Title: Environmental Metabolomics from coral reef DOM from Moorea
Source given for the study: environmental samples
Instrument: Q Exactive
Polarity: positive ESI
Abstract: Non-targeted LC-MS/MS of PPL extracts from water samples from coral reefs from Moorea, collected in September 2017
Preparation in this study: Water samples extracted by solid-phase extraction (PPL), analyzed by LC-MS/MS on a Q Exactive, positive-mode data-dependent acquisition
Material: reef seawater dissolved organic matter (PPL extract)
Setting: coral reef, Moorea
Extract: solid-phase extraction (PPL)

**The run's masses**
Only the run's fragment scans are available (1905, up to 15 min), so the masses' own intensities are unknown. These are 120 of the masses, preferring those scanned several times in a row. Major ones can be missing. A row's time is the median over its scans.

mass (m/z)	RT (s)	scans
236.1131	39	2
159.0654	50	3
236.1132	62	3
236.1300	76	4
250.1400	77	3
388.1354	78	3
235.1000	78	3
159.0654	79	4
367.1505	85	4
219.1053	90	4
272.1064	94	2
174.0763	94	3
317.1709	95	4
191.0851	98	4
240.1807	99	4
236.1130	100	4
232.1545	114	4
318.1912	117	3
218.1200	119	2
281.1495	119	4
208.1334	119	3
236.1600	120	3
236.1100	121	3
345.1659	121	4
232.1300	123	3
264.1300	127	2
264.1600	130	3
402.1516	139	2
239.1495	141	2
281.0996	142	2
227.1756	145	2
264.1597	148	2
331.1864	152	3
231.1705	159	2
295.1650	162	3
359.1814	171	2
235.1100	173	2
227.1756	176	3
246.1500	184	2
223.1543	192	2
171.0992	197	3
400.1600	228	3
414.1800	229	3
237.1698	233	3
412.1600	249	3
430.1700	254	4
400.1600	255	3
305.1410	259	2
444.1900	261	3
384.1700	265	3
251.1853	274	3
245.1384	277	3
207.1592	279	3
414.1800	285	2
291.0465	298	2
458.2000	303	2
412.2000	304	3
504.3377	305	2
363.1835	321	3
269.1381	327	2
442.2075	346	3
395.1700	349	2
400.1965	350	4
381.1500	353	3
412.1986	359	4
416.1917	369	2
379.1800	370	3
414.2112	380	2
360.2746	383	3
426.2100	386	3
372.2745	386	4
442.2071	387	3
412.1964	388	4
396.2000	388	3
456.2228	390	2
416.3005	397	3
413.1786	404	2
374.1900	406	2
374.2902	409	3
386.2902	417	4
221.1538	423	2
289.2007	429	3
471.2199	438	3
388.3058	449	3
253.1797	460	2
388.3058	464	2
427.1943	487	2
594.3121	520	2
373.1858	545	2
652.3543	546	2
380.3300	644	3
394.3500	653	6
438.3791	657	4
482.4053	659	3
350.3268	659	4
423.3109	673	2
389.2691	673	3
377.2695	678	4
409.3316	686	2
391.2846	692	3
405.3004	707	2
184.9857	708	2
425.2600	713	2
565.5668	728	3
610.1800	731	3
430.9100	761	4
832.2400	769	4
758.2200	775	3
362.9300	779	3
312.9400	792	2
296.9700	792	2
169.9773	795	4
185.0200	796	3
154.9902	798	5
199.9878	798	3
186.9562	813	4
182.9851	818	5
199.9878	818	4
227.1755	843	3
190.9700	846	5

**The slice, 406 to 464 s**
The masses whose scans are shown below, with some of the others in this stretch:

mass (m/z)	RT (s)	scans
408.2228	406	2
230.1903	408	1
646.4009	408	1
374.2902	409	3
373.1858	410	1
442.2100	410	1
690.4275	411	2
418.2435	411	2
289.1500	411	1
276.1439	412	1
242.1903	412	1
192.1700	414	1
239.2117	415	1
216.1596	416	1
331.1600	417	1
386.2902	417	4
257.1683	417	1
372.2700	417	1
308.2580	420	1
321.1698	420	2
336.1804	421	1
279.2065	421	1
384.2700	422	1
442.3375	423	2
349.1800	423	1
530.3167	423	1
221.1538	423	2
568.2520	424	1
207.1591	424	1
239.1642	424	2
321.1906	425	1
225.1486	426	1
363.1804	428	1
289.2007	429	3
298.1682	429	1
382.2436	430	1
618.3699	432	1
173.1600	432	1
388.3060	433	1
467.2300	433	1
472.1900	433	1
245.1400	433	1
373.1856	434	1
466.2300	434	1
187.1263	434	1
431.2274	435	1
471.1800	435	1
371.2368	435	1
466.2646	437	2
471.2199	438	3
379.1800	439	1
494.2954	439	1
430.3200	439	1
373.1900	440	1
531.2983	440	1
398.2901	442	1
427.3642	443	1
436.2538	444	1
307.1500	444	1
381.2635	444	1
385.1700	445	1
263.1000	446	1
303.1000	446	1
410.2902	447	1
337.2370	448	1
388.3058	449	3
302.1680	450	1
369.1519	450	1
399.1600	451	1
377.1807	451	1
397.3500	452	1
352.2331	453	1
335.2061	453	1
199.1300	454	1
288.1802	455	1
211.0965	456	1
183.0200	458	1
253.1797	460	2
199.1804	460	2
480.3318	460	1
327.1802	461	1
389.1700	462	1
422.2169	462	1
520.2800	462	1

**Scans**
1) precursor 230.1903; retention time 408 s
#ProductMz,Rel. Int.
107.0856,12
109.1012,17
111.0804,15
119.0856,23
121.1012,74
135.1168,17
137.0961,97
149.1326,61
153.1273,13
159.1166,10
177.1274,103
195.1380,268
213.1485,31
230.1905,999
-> Small ions: 149.1326 C11H17+, 135.1168 C10H15+, 121.1012 C9H13+, 119.0856 C9H11+, 109.1012 C8H13+.

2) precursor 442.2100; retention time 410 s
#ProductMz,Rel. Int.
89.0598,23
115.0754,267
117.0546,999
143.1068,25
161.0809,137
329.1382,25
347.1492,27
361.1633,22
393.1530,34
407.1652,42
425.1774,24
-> Small ions: 161.0809 C7H13O4+, 117.0546 C5H9O3+, 115.0754 C6H11O2+.

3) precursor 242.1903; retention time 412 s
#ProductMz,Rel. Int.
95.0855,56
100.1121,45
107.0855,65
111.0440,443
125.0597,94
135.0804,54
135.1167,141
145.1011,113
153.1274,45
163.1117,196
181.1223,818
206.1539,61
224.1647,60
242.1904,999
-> Small ions: 145.1011 C11H13+, 135.1167 C10H15+, 107.0855 C8H11+, 95.0855 C7H11+.

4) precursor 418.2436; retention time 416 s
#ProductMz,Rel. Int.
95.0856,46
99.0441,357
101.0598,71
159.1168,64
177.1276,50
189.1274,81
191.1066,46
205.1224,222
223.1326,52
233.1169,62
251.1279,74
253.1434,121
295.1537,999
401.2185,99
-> Ion formula C20H36NO8+; adduct and structure open. Much of the strong signal is not assigned to this ion.

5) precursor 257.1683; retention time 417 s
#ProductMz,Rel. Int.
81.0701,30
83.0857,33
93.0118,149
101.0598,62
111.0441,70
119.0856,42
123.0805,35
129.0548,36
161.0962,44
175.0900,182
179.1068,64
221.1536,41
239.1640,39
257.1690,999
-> C13H25N2OS+; most likely C13H24N2OS as [M+H]+. No structure assigned. This scan alone may not settle the call. Estimated probability 0.91.
Peaks: 257.1690 C13H25N2OS+ precursor; 175.0900 C7H15N2OS+; 123.0805 C8H11O+; 119.0856 C9H11+; 83.0857 C6H11+; 81.0701 C6H9+

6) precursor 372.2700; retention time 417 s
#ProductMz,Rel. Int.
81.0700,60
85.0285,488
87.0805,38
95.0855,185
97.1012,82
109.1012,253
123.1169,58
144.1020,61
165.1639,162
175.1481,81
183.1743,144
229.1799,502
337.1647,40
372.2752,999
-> Small ions: 165.1639 C12H21+, 144.1020 C7H14NO2+, 123.1169 C9H15+, 109.1012 C8H13+, 97.1012 C7H13+, 95.0855 C7H11+, 87.0805 C5H11O+, 85.0285 C4H5O2+, 81.0700 C6H9+.

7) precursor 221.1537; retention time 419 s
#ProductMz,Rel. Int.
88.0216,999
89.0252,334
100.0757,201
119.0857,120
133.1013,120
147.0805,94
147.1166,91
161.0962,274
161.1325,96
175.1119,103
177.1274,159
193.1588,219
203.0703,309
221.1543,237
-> Ion formula C14H21O2+; adduct and structure open. Much of the strong signal is not assigned to this ion.

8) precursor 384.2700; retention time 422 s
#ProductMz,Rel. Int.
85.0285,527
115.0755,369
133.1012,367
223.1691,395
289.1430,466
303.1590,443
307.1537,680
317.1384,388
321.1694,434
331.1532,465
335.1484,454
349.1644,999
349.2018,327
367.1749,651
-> Small ions: 133.1012 C10H13+, 115.0755 C6H11O2+, 85.0285 C4H5O2+.

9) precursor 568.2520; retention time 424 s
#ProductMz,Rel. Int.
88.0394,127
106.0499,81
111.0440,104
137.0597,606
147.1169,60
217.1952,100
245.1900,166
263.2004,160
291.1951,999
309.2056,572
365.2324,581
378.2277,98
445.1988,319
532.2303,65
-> C24H43NO12P+; most likely C24H42NO12P as [M+H]+. No structure assigned. Estimated probability 0.94.
Peaks: 532.2303 C24H39NO10P+; 445.1988 C21H34O8P+; 378.2277 C21H32NO5+; 365.2324 C21H33O5+; 309.2056 C18H29O4+; 291.1951 C18H27O3+; 263.2004 C17H27O2+; 245.1900 C17H25O+; 217.1952 C16H25+; 147.1169 C11H15+; 137.0597 C8H9O2+; 111.0440 C6H7O2+; 106.0499 C3H8NO3+; 88.0394 C3H6NO2+

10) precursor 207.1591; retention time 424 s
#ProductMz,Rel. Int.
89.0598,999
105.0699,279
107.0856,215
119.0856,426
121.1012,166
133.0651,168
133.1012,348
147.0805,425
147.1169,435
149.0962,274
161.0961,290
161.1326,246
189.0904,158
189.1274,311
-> Tentatively Triethylene glycol monobutyl ether, CCCCOCCOCCOCCO or a related isomer (C10H22O4, [M+H]+).

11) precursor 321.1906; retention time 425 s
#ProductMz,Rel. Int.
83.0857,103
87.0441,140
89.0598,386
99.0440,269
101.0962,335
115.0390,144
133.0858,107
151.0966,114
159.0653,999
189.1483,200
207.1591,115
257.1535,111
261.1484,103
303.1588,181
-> C15H29O7+; most likely C15H28O7 as [M+H]+. No structure assigned. Estimated probability 0.98.
Peaks: 207.1591 C10H23O4+; 189.1483 C10H21O3+; 159.0653 C7H11O4+; 151.0966 C6H15O4+; 133.0858 C6H13O3+; 115.0390 C5H7O3+; 101.0962 C6H13O+; 99.0440 C5H7O2+; 89.0598 C4H9O2+; 87.0441 C4H7O2+; 83.0857 C6H11+

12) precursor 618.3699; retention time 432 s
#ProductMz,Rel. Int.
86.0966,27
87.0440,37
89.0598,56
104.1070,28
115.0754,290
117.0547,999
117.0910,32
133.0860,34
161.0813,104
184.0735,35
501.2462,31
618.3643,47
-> C27H56NO14+; most likely C27H52O14 as [M+NH4]+. No structure assigned. Estimated probability 0.92.
Structure candidates for C27H52O14 [M+NH4]+, most likely first: C=COCCOCCOCCOCCOCCOCCOCCOCCOCCOCCOCCOCC(=O)OC: 0.27; C=COCCOCCOCCOCCOCCOCCOCCOCCOCCOCCOCCOCCC(=O)O: 0.08; CCCC(=O)OCCOCCOCCOCCOCCOCCOCCOCCOCCOCCOCC(=O)OC: 0.05; not listed: 0.60
Peaks: 618.3643 C27H56NO14+ precursor; 161.0813 C7H13O4+; 117.0547 C5H9O3+; 115.0754 C6H11O2+; 89.0598 C4H9O2+

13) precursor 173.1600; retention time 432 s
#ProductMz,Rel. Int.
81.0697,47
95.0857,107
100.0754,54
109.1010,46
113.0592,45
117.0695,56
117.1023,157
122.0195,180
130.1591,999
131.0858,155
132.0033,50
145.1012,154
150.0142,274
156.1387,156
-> Not annotated.

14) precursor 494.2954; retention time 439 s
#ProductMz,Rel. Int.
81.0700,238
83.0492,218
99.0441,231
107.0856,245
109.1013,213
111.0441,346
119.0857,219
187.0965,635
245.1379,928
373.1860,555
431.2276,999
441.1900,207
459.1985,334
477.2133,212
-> C23H44NO10+; most likely C23H40O10 as [M+NH4]+. No structure assigned. Estimated probability 0.88.
Peaks: 431.2276 C21H35O9+; 245.1379 C12H21O5+; 187.0965 C9H15O4+; 119.0857 C9H11+; 111.0441 C6H7O2+; 109.1013 C8H13+; 107.0856 C8H11+; 99.0441 C5H7O2+; 83.0492 C5H7O+; 81.0700 C6H9+

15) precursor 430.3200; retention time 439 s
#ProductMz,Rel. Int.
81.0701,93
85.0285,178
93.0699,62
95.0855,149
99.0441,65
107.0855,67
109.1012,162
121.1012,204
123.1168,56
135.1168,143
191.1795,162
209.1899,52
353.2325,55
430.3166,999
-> Small ions: 135.1168 C10H15+, 123.1168 C9H15+, 121.1012 C9H13+, 109.1012 C8H13+, 107.0855 C8H11+, 99.0441 C5H7O2+, 95.0855 C7H11+, 93.0699 C7H9+, 85.0285 C4H5O2+, 81.0701 C6H9+.

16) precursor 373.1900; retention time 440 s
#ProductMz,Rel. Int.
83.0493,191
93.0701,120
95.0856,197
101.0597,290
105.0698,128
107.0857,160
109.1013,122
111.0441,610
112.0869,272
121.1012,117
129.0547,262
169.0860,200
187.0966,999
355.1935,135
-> The ion at 187.0966 would be the monomer if this is a proton-bound dimer. Small ions: 169.0860 C9H13O3+, 129.0547 C6H9O3+, 121.1012 C9H13+, 112.0869 C5H10N3+, 111.0441 C6H7O2+, 109.1013 C8H13+, 107.0857 C8H11+, 105.0698 C8H9+, 101.0597 C5H9O2+, 95.0856 C7H11+, 93.0701 C7H9+, 83.0493 C5H7O+. Ranked ion formulas (unconfirmed): C16H29N4O4S+, score 0.23.

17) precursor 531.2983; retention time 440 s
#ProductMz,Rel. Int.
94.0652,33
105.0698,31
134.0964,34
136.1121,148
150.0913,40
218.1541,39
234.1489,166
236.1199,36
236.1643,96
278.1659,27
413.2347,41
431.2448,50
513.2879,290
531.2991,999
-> Mass differences fit H2O to 513.2879. Small ions: 150.0913 C9H12NO+, 136.1121 C9H14N+, 134.0964 C9H12N+, 105.0698 C8H9+, 94.0652 C6H8N+. Ranked ion formulas (unconfirmed): C30H44ClN2O4+, score 0.19.

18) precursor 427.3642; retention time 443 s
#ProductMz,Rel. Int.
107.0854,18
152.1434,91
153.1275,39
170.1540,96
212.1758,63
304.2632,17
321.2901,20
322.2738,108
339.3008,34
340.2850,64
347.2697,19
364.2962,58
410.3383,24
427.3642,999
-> Tentative composition C23H47N4O3+. Estimated probability 0.79.
Peaks: 427.3642 C23H47N4O3+ precursor; 410.3383 C23H44N3O3+; 364.2962 C21H38N3O2+; 340.2850 C20H38NO3+; 339.3008 C20H39N2O2+; 322.2738 C20H36NO2+; 321.2901 C20H37N2O+; 304.2632 C20H34NO+; 212.1758 C11H22N3O+; 170.1540 C10H20NO+; 153.1275 C10H17O+; 152.1434 C10H18N+; 107.0854 C8H11+

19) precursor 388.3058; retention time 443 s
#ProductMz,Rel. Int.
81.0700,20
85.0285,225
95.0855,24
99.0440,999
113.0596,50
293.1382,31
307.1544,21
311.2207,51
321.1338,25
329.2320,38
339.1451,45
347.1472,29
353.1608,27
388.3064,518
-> Ion formula C21H42NO5+; adduct and structure open. Estimated probability 0.99.
Peaks: 388.3064 C21H42NO5+ precursor; 311.2207 C18H31O4+; 113.0596 C6H9O2+; 99.0440 C5H7O2+; 85.0285 C4H5O2+

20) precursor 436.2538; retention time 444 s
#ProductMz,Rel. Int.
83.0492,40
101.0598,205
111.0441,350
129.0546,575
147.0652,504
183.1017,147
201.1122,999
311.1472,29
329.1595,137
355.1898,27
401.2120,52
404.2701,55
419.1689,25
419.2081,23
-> [M+NH4]+ of C20H34O9, probably (AA-BD)2 linear, O=C(O)CCCCC(=O)OCCCCOC(=O)CCCCC(=O)OCCCCO. Estimated probability 0.81.
Structure candidates for C20H34O9 [M+NH4]+, most likely first: (AA-BD)2 linear, O=C(O)CCCCC(=O)OCCCCOC(=O)CCCCC(=O)OCCCCO: 0.81; not listed: 0.19
Peaks: 201.1122 C10H17O4+; 183.1017 C10H15O3+; 147.0652 C6H11O4+ (piece *OC(=O)CCCCC(=O)O); 129.0546 C6H9O3+; 111.0441 C6H7O2+; 101.0598 C5H9O2+ (piece *CCCCC(=O)O)

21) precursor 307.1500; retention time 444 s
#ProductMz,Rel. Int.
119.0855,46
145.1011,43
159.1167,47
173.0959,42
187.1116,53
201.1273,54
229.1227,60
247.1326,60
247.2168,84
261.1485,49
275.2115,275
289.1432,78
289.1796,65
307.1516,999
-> Tentative composition C12H23N2O7+. This spectrum alone may not be enough to confirm it.

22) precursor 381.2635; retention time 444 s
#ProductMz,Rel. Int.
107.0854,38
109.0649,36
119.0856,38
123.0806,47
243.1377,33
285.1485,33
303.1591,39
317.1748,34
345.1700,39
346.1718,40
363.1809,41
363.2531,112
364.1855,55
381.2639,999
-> C22H37O5+; most likely C22H36O5 as [M+H]+. No structure assigned. Estimated probability 0.71.
Peaks: 381.2639 C22H37O5+ precursor; 363.2531 C22H35O4+; 123.0806 C8H11O+; 119.0856 C9H11+; 109.0649 C7H9O+; 107.0854 C8H11+

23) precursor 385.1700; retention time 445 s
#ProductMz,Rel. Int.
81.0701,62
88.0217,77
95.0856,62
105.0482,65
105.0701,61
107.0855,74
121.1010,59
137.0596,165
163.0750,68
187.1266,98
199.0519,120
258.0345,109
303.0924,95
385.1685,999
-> Small ions: 137.0596 C8H9O2+, 121.1010 C9H13+, 107.0855 C8H11+, 105.0701 C8H9+, 95.0856 C7H11+, 81.0701 C6H9+.

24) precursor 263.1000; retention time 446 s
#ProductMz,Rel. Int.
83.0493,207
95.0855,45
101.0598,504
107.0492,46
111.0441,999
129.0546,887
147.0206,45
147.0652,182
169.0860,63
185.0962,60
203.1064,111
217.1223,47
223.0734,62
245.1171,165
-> Small ions: 169.0860 C9H13O3+, 147.0652 C6H11O4+, 129.0546 C6H9O3+, 111.0441 C6H7O2+, 101.0598 C5H9O2+, 83.0493 C5H7O+.

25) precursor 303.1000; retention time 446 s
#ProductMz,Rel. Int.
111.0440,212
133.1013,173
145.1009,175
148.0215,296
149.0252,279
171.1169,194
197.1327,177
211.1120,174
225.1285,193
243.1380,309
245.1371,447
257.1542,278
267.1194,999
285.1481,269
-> Small ions: 145.1009 C11H13+, 133.1013 C10H13+, 111.0440 C6H7O2+.

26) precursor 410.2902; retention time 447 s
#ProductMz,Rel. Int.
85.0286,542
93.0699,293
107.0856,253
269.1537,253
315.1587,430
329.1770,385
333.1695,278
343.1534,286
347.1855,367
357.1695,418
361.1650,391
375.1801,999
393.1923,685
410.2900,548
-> Tentative composition C23H40NO5+. Much of the strong signal is not assigned to this ion.

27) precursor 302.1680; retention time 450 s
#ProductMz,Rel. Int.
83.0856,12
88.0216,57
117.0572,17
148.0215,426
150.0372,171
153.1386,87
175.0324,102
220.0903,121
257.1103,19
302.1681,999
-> Ranked ion formulas (unconfirmed): C17H24N3S+, score 0.35.

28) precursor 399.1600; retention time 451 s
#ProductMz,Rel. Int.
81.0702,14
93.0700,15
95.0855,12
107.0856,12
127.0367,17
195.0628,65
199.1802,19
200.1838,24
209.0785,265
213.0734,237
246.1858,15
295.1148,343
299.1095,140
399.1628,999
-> Tentative composition C17H28NaO9+. Estimated probability 0.79.
Peaks: 399.1628 C17H28NaO9+ precursor; 299.1095 C12H20NaO7+; 295.1148 C13H20NaO6+; 213.0734 C8H14NaO5+; 209.0785 C9H14NaO4+; 195.0628 C8H12NaO4+; 127.0367 C4H8NaO3+; 93.0700 C7H9+

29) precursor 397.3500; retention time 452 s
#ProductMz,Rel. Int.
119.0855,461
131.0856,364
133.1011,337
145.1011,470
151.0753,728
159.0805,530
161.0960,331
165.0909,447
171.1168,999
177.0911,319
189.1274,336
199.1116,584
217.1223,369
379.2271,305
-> Small ions: 171.1168 C13H15+, 151.0753 C9H11O2+, 145.1011 C11H13+, 133.1011 C10H13+, 131.0856 C10H11+, 119.0855 C9H11+.

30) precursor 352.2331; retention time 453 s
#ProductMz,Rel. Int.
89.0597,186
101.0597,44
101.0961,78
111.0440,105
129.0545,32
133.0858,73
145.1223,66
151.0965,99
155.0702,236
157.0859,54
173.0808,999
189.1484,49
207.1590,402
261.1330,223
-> [M+NH4]+ of C16H30O7; best candidate, uncertain: 6-[2-[2-(2-butoxyethoxy)ethoxy]ethoxy]-6-oxohexanoic acid, CCCCOCCOCCOCCOC(=O)CCCCC(=O)O. Estimated probability 0.56.
Structure candidates for C16H30O7 [M+NH4]+, most likely first: 6-[2-[2-(2-butoxyethoxy)ethoxy]ethoxy]-6-oxohexanoic acid, CCCCOCCOCCOCCOC(=O)CCCCC(=O)O: 0.56; not listed: 0.44
Peaks: 207.1590 C10H23O4+; 189.1484 C10H21O3+; 173.0808 C8H13O4+; 157.0859 C8H13O3+; 155.0702 C8H11O3+; 151.0965 C6H15O4+; 145.1223 C8H17O2+; 133.0858 C6H13O3+; 111.0440 C6H7O2+; 101.0961 C6H13O+; 101.0597 C5H9O2+; 89.0597 C4H9O2+

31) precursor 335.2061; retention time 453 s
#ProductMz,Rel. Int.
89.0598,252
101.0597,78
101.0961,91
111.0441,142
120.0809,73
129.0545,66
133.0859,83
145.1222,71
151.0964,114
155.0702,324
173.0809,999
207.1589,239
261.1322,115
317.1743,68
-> Elutes with scan 30, and the two masses fit one molecule, C16H30O7, as [M+NH4]+ there and [M+H]+ here. Tentatively 6-[2-[2-(2-butoxyethoxy)ethoxy]ethoxy]-6-oxohexanoic acid, CCCCOCCOCCOCCOC(=O)CCCCC(=O)O or a related isomer (C16H30O7, [M+H]+). Estimated probability 0.52.
Structure candidates for C16H30O7 [M+H]+, most likely first: 6-[2-[2-(2-butoxyethoxy)ethoxy]ethoxy]-6-oxohexanoic acid, CCCCOCCOCCOCCOC(=O)CCCCC(=O)O: 0.42; not listed: 0.58
Peaks: 207.1589 C10H23O4+; 173.0809 C8H13O4+; 155.0702 C8H11O3+; 151.0964 C6H15O4+; 145.1222 C8H17O2+; 133.0859 C6H13O3+; 129.0545 C6H9O3+; 111.0441 C6H7O2+; 101.0961 C6H13O+; 101.0597 C5H9O2+; 89.0598 C4H9O2+

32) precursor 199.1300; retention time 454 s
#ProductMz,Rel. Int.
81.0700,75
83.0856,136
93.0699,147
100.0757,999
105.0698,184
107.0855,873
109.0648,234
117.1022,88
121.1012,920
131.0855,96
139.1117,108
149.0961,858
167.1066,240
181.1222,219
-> Ion formula C11H19O3+; adduct and structure open. Estimated probability 0.91.
Peaks: 181.1222 C11H17O2+; 167.1066 C10H15O2+; 149.0961 C10H13O+; 139.1117 C9H15O+; 131.0855 C10H11+; 121.1012 C9H13+; 109.0648 C7H9O+; 107.0855 C8H11+; 105.0698 C8H9+; 93.0699 C7H9+; 83.0856 C6H11+; 81.0700 C6H9+

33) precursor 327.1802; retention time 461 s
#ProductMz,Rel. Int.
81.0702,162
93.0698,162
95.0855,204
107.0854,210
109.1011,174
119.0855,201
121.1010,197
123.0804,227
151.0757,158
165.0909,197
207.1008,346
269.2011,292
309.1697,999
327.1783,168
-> C17H27O6+; most likely C17H26O6 as [M+H]+. No structure assigned. Estimated probability 0.79.
Peaks: 327.1783 C17H27O6+ precursor; 309.1697 C17H25O5+; 207.1008 C12H15O3+; 165.0909 C10H13O2+; 151.0757 C9H11O2+; 123.0804 C8H11O+; 121.1010 C9H13+; 119.0855 C9H11+; 109.1011 C8H13+; 107.0854 C8H11+; 95.0855 C7H11+; 93.0698 C7H9+; 81.0702 C6H9+

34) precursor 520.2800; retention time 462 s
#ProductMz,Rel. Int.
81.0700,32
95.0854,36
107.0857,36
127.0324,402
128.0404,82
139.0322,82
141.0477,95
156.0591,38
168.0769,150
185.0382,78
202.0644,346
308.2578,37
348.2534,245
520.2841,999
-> Small ions: 168.0769 C7H10N3O2+, 107.0857 C8H11+, 95.0854 C7H11+, 81.0700 C6H9+. Ranked ion formulas (unconfirmed): C22H42N5O7S+, score 0.38.

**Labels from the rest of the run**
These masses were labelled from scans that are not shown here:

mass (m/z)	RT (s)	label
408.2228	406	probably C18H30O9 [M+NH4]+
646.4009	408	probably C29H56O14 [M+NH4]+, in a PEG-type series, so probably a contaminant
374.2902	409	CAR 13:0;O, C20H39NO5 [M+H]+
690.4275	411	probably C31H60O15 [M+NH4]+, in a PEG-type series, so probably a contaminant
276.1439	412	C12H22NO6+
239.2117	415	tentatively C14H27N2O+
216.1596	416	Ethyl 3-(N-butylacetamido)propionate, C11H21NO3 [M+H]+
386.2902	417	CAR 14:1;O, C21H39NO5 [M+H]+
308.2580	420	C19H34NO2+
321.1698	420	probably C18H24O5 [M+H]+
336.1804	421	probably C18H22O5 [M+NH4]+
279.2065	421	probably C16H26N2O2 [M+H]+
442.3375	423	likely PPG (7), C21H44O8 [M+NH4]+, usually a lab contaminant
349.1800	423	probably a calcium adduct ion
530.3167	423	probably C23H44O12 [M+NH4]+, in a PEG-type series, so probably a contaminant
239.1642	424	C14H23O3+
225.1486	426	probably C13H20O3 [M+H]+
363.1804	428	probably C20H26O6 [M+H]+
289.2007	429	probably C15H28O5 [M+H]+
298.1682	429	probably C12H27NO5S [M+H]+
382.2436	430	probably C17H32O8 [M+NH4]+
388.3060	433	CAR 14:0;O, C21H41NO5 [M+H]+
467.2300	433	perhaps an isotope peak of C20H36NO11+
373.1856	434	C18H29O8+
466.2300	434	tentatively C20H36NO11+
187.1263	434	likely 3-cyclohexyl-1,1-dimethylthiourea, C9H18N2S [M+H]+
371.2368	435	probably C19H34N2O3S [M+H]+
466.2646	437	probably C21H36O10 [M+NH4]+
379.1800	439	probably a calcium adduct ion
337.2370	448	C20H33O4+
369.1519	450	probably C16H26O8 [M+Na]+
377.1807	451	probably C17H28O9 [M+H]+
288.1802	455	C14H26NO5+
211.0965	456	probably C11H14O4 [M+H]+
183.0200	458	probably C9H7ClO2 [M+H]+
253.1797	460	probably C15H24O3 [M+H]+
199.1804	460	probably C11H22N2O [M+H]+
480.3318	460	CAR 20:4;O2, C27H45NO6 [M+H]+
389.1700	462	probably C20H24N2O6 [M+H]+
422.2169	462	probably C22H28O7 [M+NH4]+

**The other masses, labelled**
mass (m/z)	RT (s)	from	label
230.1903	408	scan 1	no label
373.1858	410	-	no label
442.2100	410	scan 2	no label
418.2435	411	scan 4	probably C20H36NO8+ (the spectrum may be mixed)
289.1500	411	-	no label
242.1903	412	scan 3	no label
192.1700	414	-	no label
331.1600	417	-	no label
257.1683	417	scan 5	probably C13H24N2OS [M+H]+
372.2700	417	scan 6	no label
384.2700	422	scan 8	no label
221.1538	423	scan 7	probably C14H21O2+ (the spectrum may be mixed)
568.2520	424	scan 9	probably C24H42NO12P [M+H]+
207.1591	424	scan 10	tentatively Triethylene glycol monobutyl ether or an isomer, C10H22O4 [M+H]+, usually a lab contaminant
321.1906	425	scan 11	probably C15H28O7 [M+H]+
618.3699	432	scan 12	probably C27H52O14 [M+NH4]+
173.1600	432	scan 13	no label
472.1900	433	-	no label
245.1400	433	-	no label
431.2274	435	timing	probably [M+H-H2O]+ of the molecule that gives 466.2646 (C21H36O10)
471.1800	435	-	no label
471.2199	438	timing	probably [M+Na]+ of the molecule that gives 466.2646 (C21H36O10)
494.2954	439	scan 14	probably C23H40O10 [M+NH4]+
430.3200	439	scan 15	no label
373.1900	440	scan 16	no label
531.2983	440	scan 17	no label
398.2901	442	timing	probably [M+NH4]+ of the molecule that gives 381.2635 (C22H36O5)
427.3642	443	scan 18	tentatively C23H47N4O3+
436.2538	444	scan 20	likely (AA-BD)2 linear, C20H34O9 [M+NH4]+, usually a lab contaminant
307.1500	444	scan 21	tentatively C12H23N2O7+
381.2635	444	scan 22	probably C22H36O5 [M+H]+
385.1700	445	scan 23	no label
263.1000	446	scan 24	no label
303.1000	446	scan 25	no label
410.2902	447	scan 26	tentatively C23H40NO5+ (the spectrum may be mixed)
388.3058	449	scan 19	C21H42NO5+
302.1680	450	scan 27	no label
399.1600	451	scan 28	tentatively C17H28NaO9+
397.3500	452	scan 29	no label
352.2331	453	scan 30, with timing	probably [M+NH4]+ of the molecule that gives 335.2061 (C16H30O7), usually a lab contaminant
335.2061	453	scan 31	tentatively 6-[2-[2-(2-butoxyethoxy)ethoxy]ethoxy]-6-oxohexanoic acid or an isomer, C16H30O7 [M+H]+, usually a lab contaminant
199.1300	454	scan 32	C11H19O3+
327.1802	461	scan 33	probably C17H26O6 [M+H]+
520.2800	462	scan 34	no label

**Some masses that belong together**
- At 437 s, 3 masses probably come from one molecule, C21H36O10: 466.2646 [M+NH4]+, 471.2199 [M+Na]+ and 431.2274 [M+H-H2O]+.
- At 444 s, 2 masses probably come from one molecule, C22H36O5: 381.2635 [M+H]+ and 398.2901 [M+NH4]+.
- At 453 s, 2 masses probably come from one molecule, tentatively 6-[2-[2-(2-butoxyethoxy)ethoxy]ethoxy]-6-oxohexanoic acid or an isomer (C16H30O7), usually a lab contaminant: 335.2061 [M+H]+ and 352.2331 [M+NH4]+.